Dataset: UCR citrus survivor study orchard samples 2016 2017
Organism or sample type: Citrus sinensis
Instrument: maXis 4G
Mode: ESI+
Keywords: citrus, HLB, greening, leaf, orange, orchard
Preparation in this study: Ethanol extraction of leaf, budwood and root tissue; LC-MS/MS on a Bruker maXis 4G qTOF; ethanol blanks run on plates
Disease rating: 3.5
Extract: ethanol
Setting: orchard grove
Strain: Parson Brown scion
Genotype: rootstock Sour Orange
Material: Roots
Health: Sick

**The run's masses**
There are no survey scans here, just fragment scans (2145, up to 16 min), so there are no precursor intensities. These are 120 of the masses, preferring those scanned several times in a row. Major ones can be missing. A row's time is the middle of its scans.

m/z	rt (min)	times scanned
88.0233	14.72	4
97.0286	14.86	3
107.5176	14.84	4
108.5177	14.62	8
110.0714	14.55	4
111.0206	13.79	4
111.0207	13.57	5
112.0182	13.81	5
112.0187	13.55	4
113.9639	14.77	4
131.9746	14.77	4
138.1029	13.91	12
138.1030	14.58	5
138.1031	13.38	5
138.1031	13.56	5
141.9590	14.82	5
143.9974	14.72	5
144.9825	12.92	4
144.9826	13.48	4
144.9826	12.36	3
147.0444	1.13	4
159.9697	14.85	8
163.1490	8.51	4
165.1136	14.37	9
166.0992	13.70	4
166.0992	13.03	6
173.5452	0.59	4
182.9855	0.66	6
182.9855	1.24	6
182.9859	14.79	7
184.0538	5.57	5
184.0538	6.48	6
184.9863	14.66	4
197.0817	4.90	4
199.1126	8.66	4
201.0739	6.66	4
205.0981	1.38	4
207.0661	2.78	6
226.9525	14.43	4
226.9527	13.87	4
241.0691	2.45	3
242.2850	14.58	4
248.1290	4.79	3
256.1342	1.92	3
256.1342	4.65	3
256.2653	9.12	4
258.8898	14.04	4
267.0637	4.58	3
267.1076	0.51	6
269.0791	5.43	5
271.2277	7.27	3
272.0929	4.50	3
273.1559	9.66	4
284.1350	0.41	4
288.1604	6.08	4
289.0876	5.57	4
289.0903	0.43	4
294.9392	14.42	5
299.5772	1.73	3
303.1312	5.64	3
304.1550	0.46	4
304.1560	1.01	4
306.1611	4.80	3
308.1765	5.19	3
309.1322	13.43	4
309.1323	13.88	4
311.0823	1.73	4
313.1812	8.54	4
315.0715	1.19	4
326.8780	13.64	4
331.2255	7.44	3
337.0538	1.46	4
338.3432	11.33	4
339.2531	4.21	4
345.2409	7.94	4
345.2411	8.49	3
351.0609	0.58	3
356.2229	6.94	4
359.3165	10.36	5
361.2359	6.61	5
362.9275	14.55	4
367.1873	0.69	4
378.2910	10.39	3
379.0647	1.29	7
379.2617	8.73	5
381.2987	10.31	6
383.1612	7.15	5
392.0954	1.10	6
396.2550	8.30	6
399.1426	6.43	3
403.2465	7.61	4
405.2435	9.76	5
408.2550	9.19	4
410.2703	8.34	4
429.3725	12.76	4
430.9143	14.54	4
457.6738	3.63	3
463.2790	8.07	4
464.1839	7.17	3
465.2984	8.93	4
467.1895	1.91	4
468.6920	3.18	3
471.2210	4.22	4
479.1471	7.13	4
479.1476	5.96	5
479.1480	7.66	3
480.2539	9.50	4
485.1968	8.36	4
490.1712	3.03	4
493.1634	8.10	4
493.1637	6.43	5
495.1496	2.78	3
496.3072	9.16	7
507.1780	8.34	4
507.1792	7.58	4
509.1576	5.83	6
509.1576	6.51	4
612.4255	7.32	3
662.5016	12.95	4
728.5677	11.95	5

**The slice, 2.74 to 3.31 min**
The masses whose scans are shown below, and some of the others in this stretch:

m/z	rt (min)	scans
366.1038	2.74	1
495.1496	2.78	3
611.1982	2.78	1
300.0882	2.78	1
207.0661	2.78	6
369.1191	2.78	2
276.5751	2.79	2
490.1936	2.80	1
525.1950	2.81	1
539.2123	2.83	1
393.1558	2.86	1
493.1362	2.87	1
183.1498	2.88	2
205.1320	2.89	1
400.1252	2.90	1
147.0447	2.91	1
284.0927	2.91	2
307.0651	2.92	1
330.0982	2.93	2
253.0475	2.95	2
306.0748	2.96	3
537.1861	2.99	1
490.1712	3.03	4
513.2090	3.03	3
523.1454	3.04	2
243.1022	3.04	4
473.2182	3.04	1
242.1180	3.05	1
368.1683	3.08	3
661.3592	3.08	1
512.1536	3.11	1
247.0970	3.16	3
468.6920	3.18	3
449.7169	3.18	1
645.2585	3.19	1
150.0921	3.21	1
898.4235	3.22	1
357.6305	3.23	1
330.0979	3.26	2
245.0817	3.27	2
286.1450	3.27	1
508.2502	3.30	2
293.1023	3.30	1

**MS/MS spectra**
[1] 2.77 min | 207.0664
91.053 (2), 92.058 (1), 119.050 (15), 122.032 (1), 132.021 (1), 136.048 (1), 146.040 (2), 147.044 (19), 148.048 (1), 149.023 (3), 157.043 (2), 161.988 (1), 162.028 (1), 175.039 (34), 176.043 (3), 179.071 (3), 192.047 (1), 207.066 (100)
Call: Composition C11H11O4+; not identified further. Estimated probability 1.00. Likely class: Cinnamic acids and derivatives.
Peak assignments: m/z 207.066 precursor; m/z 179.071 C10H11O3+ loss of CO; m/z 175.039 C10H7O3+ loss of CH4O; m/z 149.023 C8H5O3+ loss of C3H6O; m/z 147.044 C9H7O2+ loss of C2H4O2; m/z 119.050 C8H7O+ loss of C3H4O3; m/z 91.053 C7H7+

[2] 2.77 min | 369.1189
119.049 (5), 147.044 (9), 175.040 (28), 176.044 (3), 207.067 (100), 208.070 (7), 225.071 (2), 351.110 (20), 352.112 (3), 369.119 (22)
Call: Composition C17H21O9+; not identified further. Estimated probability 1.00. Likely class: Cinnamic acids and derivatives.
Peak assignments: m/z 369.119 precursor; m/z 351.110 C17H19O8+ loss of H2O; m/z 207.067 C11H11O4+; m/z 175.040 C10H7O3+; m/z 147.044 C9H7O2+; m/z 119.049 C8H7O+

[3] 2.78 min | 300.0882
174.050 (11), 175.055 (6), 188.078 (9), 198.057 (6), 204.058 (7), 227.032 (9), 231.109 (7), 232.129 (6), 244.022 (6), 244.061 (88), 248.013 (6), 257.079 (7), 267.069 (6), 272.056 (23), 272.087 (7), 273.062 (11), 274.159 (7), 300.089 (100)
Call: Ion C16H14NO5+, likely [M+H]+ of C16H13NO5; structure open. A better scan would help confirm this. Estimated probability 0.83.
Peak assignments: m/z 300.089 precursor; m/z 272.056 C14H10NO5+ loss of C2H4; m/z 244.061 C13H10NO4+ loss of C3H4O; m/z 198.057 C12H8NO2+

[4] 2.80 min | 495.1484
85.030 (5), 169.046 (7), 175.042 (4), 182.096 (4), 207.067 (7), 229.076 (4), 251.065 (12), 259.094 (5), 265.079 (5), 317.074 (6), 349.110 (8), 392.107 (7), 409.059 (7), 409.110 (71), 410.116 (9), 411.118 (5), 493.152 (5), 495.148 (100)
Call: [M+Na]+ of C21H28O12; a weak lead is COc1cc(C=CC(=O)OCC2OC(OC(C)(C)C(=O)O)C(O)C(O)C2O)cc(OC)c1O or something close to it. Estimated probability 0.69. Likely class: Cinnamic acids and derivatives. A better scan would help confirm this.
Peak assignments: m/z 495.148 precursor; m/z 409.110 C17H22NaO10+ loss of C4H6O2; m/z 349.110 C12H22NaO10+; m/z 317.074 C9H17O12+; m/z 259.094 C13H16NaO4+; m/z 207.067 C11H11O4+; m/z 169.046 C6H10NaO4+

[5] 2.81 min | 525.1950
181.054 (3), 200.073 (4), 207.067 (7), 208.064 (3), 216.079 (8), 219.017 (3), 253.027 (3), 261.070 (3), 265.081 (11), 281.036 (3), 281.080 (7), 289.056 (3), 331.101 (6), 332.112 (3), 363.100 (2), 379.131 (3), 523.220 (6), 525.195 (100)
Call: Tentative composition C23H34NaO12+. This ion alone may not settle the call.

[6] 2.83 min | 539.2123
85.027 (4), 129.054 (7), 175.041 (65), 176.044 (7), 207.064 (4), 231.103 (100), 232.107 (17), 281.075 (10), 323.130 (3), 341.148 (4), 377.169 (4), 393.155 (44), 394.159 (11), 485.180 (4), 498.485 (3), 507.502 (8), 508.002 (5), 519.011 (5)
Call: Ion C26H35O12+, likely [M+H]+ of C26H34O12; structure open. Estimated probability 0.93. Likely class: Coumarins and derivatives.
Peak assignments: m/z 393.155 C20H25O8+; m/z 231.103 C14H15O3+; m/z 175.041 C10H7O3+; m/z 129.054 C6H9O3+
Structure candidates for C26H34O12 [M+H]+, most likely first: CC(C)=CCc1c(OC2OC(COC3OC(C)C(O)C(O)C3O)C(O)C(O)C2O)ccc2ccc(=O)oc12 (in silico), p=18%; something else, p=82%

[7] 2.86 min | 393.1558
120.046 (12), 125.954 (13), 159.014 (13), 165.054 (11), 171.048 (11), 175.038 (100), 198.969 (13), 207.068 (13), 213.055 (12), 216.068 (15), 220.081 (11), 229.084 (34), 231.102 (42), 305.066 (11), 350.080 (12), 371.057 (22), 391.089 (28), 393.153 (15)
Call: Composition C20H25O8+; not identified further. A better scan would help confirm this.

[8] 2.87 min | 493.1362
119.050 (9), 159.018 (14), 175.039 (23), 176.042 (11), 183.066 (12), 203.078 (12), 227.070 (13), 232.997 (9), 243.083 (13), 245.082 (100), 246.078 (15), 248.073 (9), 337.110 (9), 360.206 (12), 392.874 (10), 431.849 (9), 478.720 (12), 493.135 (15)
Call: Composition C23H25O12+; not identified further. A better scan would help confirm this. Estimated probability 0.94.
Peak assignments: m/z 493.135 precursor; m/z 337.110 C20H17O5+; m/z 245.082 C14H13O4+; m/z 243.083 C18H11O+; m/z 227.070 C14H11O3+; m/z 183.066 C9H11O4+; m/z 175.039 C10H7O3+; m/z 119.050 C8H7O+

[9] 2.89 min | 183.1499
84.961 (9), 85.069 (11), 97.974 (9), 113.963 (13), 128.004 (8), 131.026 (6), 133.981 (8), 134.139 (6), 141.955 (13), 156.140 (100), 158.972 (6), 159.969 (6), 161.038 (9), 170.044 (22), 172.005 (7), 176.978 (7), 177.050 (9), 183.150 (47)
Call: Ion C10H19N2O+, likely [M+H]+ of C10H18N2O; structure open. A better scan would help confirm this. Estimated probability 0.86.
Peak assignments: m/z 183.150 precursor; m/z 156.140 C9H18NO+ loss of HCN

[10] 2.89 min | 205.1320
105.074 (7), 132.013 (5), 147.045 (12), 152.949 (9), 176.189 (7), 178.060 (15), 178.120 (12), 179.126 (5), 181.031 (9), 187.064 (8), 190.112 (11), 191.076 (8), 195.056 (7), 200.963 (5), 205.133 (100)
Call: Comes out with scan 9, and the two masses fit one molecule, C10H18N2O, as [M+H]+ there and [M+Na]+ here. The ion is then C10H18N2NaO+.

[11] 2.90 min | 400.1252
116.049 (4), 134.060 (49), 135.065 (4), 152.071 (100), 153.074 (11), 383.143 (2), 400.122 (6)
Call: Ion C17H22NO10+, likely [M+H]+ of C17H21NO10; structure open. Estimated probability 0.96.
Peak assignments: m/z 152.071 C8H10NO2+; m/z 134.060 C8H8NO+; m/z 116.049 C8H6N+
Structure candidates for C17H21NO10 [M+H]+, most likely first: CNc1ccccc1C(=O)OC1OC(COC(=O)CC(=O)O)C(O)C(O)C1O (in silico), p=14%; something else, p=86%

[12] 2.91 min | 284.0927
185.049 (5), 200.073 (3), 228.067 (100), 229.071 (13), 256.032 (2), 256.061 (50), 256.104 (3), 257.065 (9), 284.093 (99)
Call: Tentative composition C16H14NO4+. A better scan would help confirm this. Estimated probability 0.80.
Peak assignments: m/z 284.093 precursor; m/z 256.061 C14H10NO4+ loss of C2H4; m/z 228.067 C13H10NO3+ loss of C3H4O

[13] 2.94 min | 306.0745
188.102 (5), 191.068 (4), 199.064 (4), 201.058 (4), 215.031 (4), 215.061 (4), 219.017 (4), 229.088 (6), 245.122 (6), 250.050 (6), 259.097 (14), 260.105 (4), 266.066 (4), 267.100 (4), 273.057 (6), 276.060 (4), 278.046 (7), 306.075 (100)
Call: Tentative composition C16H13NNaO4+. This ion alone may not settle the call.

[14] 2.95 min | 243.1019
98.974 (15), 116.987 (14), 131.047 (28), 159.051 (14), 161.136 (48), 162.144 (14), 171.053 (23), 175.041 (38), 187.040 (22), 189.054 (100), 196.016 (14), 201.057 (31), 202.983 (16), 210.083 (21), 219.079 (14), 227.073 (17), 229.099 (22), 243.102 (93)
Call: Composition C15H15O3+; not identified further. Some main peaks are unassigned, so the spectrum may be mixed.

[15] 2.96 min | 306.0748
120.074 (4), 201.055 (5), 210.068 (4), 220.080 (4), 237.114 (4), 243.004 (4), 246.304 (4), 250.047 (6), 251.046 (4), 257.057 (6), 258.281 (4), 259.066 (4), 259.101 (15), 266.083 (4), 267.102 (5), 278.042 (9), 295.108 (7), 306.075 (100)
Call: Tentative composition C16H13NNaO4+. This ion alone may not settle the call.

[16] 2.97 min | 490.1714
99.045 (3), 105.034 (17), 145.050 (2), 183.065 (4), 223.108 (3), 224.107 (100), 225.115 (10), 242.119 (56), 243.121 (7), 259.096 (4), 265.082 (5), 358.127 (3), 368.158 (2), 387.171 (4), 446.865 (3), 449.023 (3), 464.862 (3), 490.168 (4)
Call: Ion C24H28NO10+, likely [M+H]+ of C24H27NO10; structure open. Estimated probability 0.74.
Peak assignments: m/z 490.168 precursor; m/z 259.096 C15H15O4+; m/z 242.119 C15H16NO2+; m/z 224.107 C15H14NO+; m/z 183.065 C9H11O4+; m/z 105.034 C7H5O+
Structure candidates for C24H27NO10 [M+H]+, most likely first: O=C(O)CC(=O)OCC1OC(OC(CNC(=O)c2ccccc2)c2ccccc2)C(O)C(O)C1O (in silico), p=19%; something else, p=81%

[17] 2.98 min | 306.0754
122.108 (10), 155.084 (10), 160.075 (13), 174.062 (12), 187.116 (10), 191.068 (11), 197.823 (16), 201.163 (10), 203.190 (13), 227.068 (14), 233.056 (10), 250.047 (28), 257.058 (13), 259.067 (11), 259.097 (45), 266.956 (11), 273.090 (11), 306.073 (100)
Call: Tentative composition C16H13NNaO4+. This ion alone may not settle the call.

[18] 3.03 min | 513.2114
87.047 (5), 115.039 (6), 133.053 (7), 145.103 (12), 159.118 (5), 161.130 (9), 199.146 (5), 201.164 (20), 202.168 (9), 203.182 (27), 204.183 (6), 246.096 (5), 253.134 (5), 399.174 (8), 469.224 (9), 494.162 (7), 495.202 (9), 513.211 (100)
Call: Tentative composition C26H34NaO9+. A better scan would help confirm this. Estimated probability 0.80.
Peak assignments: m/z 513.211 precursor; m/z 495.202 C26H32NaO8+ loss of H2O; m/z 469.224 C25H34NaO7+ loss of CO2; m/z 203.182 C15H23+; m/z 201.164 C15H21+; m/z 159.118 C12H15+; m/z 115.039 C5H7O3+

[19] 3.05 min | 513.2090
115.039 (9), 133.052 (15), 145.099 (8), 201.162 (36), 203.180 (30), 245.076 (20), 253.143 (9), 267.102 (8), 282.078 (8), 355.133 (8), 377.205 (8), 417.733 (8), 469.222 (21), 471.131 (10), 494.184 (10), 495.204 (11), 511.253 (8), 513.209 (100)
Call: Tentative composition C26H34NaO9+. A better scan would help confirm this.

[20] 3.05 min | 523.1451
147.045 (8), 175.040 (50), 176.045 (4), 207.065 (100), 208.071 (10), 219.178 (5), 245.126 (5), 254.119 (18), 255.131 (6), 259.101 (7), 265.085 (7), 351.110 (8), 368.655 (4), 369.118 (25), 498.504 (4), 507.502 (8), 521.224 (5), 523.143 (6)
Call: Ion C24H27O13+, likely [M+H]+ of C24H26O13; structure open. Estimated probability 0.95.
Peak assignments: m/z 523.143 precursor; m/z 369.118 C17H21O9+; m/z 351.110 C17H19O8+; m/z 265.085 C17H13O3+; m/z 259.101 C8H19O9+; m/z 207.065 C11H11O4+; m/z 175.040 C10H7O3+; m/z 147.045 C9H7O2+

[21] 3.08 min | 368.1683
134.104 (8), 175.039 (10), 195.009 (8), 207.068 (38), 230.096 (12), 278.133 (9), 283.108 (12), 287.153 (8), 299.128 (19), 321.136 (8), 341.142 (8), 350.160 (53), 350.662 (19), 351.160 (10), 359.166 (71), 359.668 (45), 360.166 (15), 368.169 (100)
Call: Precursor loses H2O to 350.160.

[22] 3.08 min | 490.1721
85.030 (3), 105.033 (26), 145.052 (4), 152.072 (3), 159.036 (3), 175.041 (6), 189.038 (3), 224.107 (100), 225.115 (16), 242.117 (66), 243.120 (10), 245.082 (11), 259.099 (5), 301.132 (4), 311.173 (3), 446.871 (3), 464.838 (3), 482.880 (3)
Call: Ion C24H28NO10+, likely [M+H]+ of C24H27NO10; structure open. Estimated probability 0.74.
Peak assignments: m/z 259.099 C15H15O4+; m/z 245.082 C14H13O4+; m/z 242.117 C15H16NO2+; m/z 224.107 C15H14NO+; m/z 105.033 C7H5O+
Structure candidates for C24H27NO10 [M+H]+, most likely first: O=C(O)CC(=O)OCC1OC(OC(CNC(=O)c2ccccc2)c2ccccc2)C(O)C(O)C1O (in silico), p=19%; something else, p=81%

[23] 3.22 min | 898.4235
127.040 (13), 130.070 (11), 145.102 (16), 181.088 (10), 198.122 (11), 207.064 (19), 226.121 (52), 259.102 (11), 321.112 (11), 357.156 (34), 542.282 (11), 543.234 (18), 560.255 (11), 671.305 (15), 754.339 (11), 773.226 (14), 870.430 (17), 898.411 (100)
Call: Precursor loses CO to 870.430. Low-mass fragments fit 145.102 C11H13+.

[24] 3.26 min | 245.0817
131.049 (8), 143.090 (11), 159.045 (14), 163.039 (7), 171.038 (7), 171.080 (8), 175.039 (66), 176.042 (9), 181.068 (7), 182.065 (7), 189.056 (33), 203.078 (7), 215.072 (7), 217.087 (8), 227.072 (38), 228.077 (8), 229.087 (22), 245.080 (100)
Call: Composition C14H13O4+; not identified further. Estimated probability 1.00. Likely class: Coumarins and derivatives.
Peak assignments: m/z 245.080 precursor; m/z 227.072 C14H11O3+ loss of H2O; m/z 217.087 C13H13O3+ loss of CO; m/z 215.072 C13H11O3+ loss of CH2O; m/z 189.056 C11H9O3+ loss of C3H4O; m/z 175.039 C10H7O3+ loss of C4H6O; m/z 171.080 C12H11O+ loss of C2H2O3; m/z 163.039 C9H7O3+ loss of C5H6O; m/z 159.045 C10H7O2+ loss of C4H6O2; m/z 131.049 C9H7O+

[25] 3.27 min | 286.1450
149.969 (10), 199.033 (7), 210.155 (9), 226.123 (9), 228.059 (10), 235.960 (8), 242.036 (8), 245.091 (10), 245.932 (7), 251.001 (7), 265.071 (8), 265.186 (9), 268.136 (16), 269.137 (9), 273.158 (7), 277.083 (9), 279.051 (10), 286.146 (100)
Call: Tentative composition C17H20NO3+. A better scan would help confirm this.

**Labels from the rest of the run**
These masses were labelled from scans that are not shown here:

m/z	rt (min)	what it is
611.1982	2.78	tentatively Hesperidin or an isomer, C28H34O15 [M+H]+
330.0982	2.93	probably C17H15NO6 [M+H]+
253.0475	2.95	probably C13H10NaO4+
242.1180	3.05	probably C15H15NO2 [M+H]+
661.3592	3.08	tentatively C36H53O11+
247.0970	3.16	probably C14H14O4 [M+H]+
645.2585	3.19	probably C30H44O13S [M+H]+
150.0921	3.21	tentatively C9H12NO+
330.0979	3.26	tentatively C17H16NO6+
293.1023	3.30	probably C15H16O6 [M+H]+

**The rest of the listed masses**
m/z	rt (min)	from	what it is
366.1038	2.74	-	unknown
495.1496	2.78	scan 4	tentatively COc1cc(C=CC(=O)OCC2OC(OC(C)(C)C(=O)O)C(O)C(O)C2O)cc(OC)c1O or an isomer, C21H28O12 [M+Na]+
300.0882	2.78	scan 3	probably C16H13NO5 [M+H]+
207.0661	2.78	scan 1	C11H11O4+
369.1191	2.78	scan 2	C17H21O9+
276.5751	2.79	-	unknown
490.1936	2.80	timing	probably [M+NH4]+ of the molecule that gives 495.1496 (C21H28O12)
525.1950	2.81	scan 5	tentatively C23H34NaO12+
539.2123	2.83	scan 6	probably C26H34O12 [M+H]+
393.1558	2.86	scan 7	probably C20H25O8+
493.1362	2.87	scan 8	probably C23H25O12+
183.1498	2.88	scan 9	probably C10H18N2O [M+H]+
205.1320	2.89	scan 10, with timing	probably [M+Na]+ of the molecule that gives 183.1498 (C10H18N2O)
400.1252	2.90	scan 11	probably C17H21NO10 [M+H]+
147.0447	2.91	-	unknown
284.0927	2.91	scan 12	tentatively C16H14NO4+
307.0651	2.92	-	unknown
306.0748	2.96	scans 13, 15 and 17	tentatively C16H13NNaO4+
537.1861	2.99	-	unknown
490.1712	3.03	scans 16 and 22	probably C24H27NO10 [M+H]+
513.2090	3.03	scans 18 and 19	tentatively C26H34NaO9+
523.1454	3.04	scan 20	probably C24H26O13 [M+H]+
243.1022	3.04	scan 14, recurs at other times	probably C15H15O3+ (the spectrum may be mixed) (perhaps background, or a peak's tail)
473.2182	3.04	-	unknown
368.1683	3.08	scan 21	unknown
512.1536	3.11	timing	probably [M+Na]+ of the molecule that gives 490.1712 (C24H27NO10)
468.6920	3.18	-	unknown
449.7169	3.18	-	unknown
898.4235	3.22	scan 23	unknown
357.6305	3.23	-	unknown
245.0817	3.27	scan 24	C14H13O4+
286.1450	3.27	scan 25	tentatively C17H20NO3+
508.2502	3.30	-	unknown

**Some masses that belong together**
- At 2.78 min, 2 masses probably come from one molecule, tentatively COc1cc(C=CC(=O)OCC2OC(OC(C)(C)C(=O)O)C(O)C(O)C2O)cc(OC)c1O or an isomer (C21H28O12): 495.1496 [M+Na]+ and 490.1936 [M+NH4]+.
- At 2.88 min, 2 masses probably come from one molecule, C10H18N2O: 183.1498 [M+H]+ and 205.1320 [M+Na]+.
- At 3.03 min, 2 masses probably come from one molecule, C24H27NO10: 490.1712 [M+H]+ and 512.1536 [M+Na]+.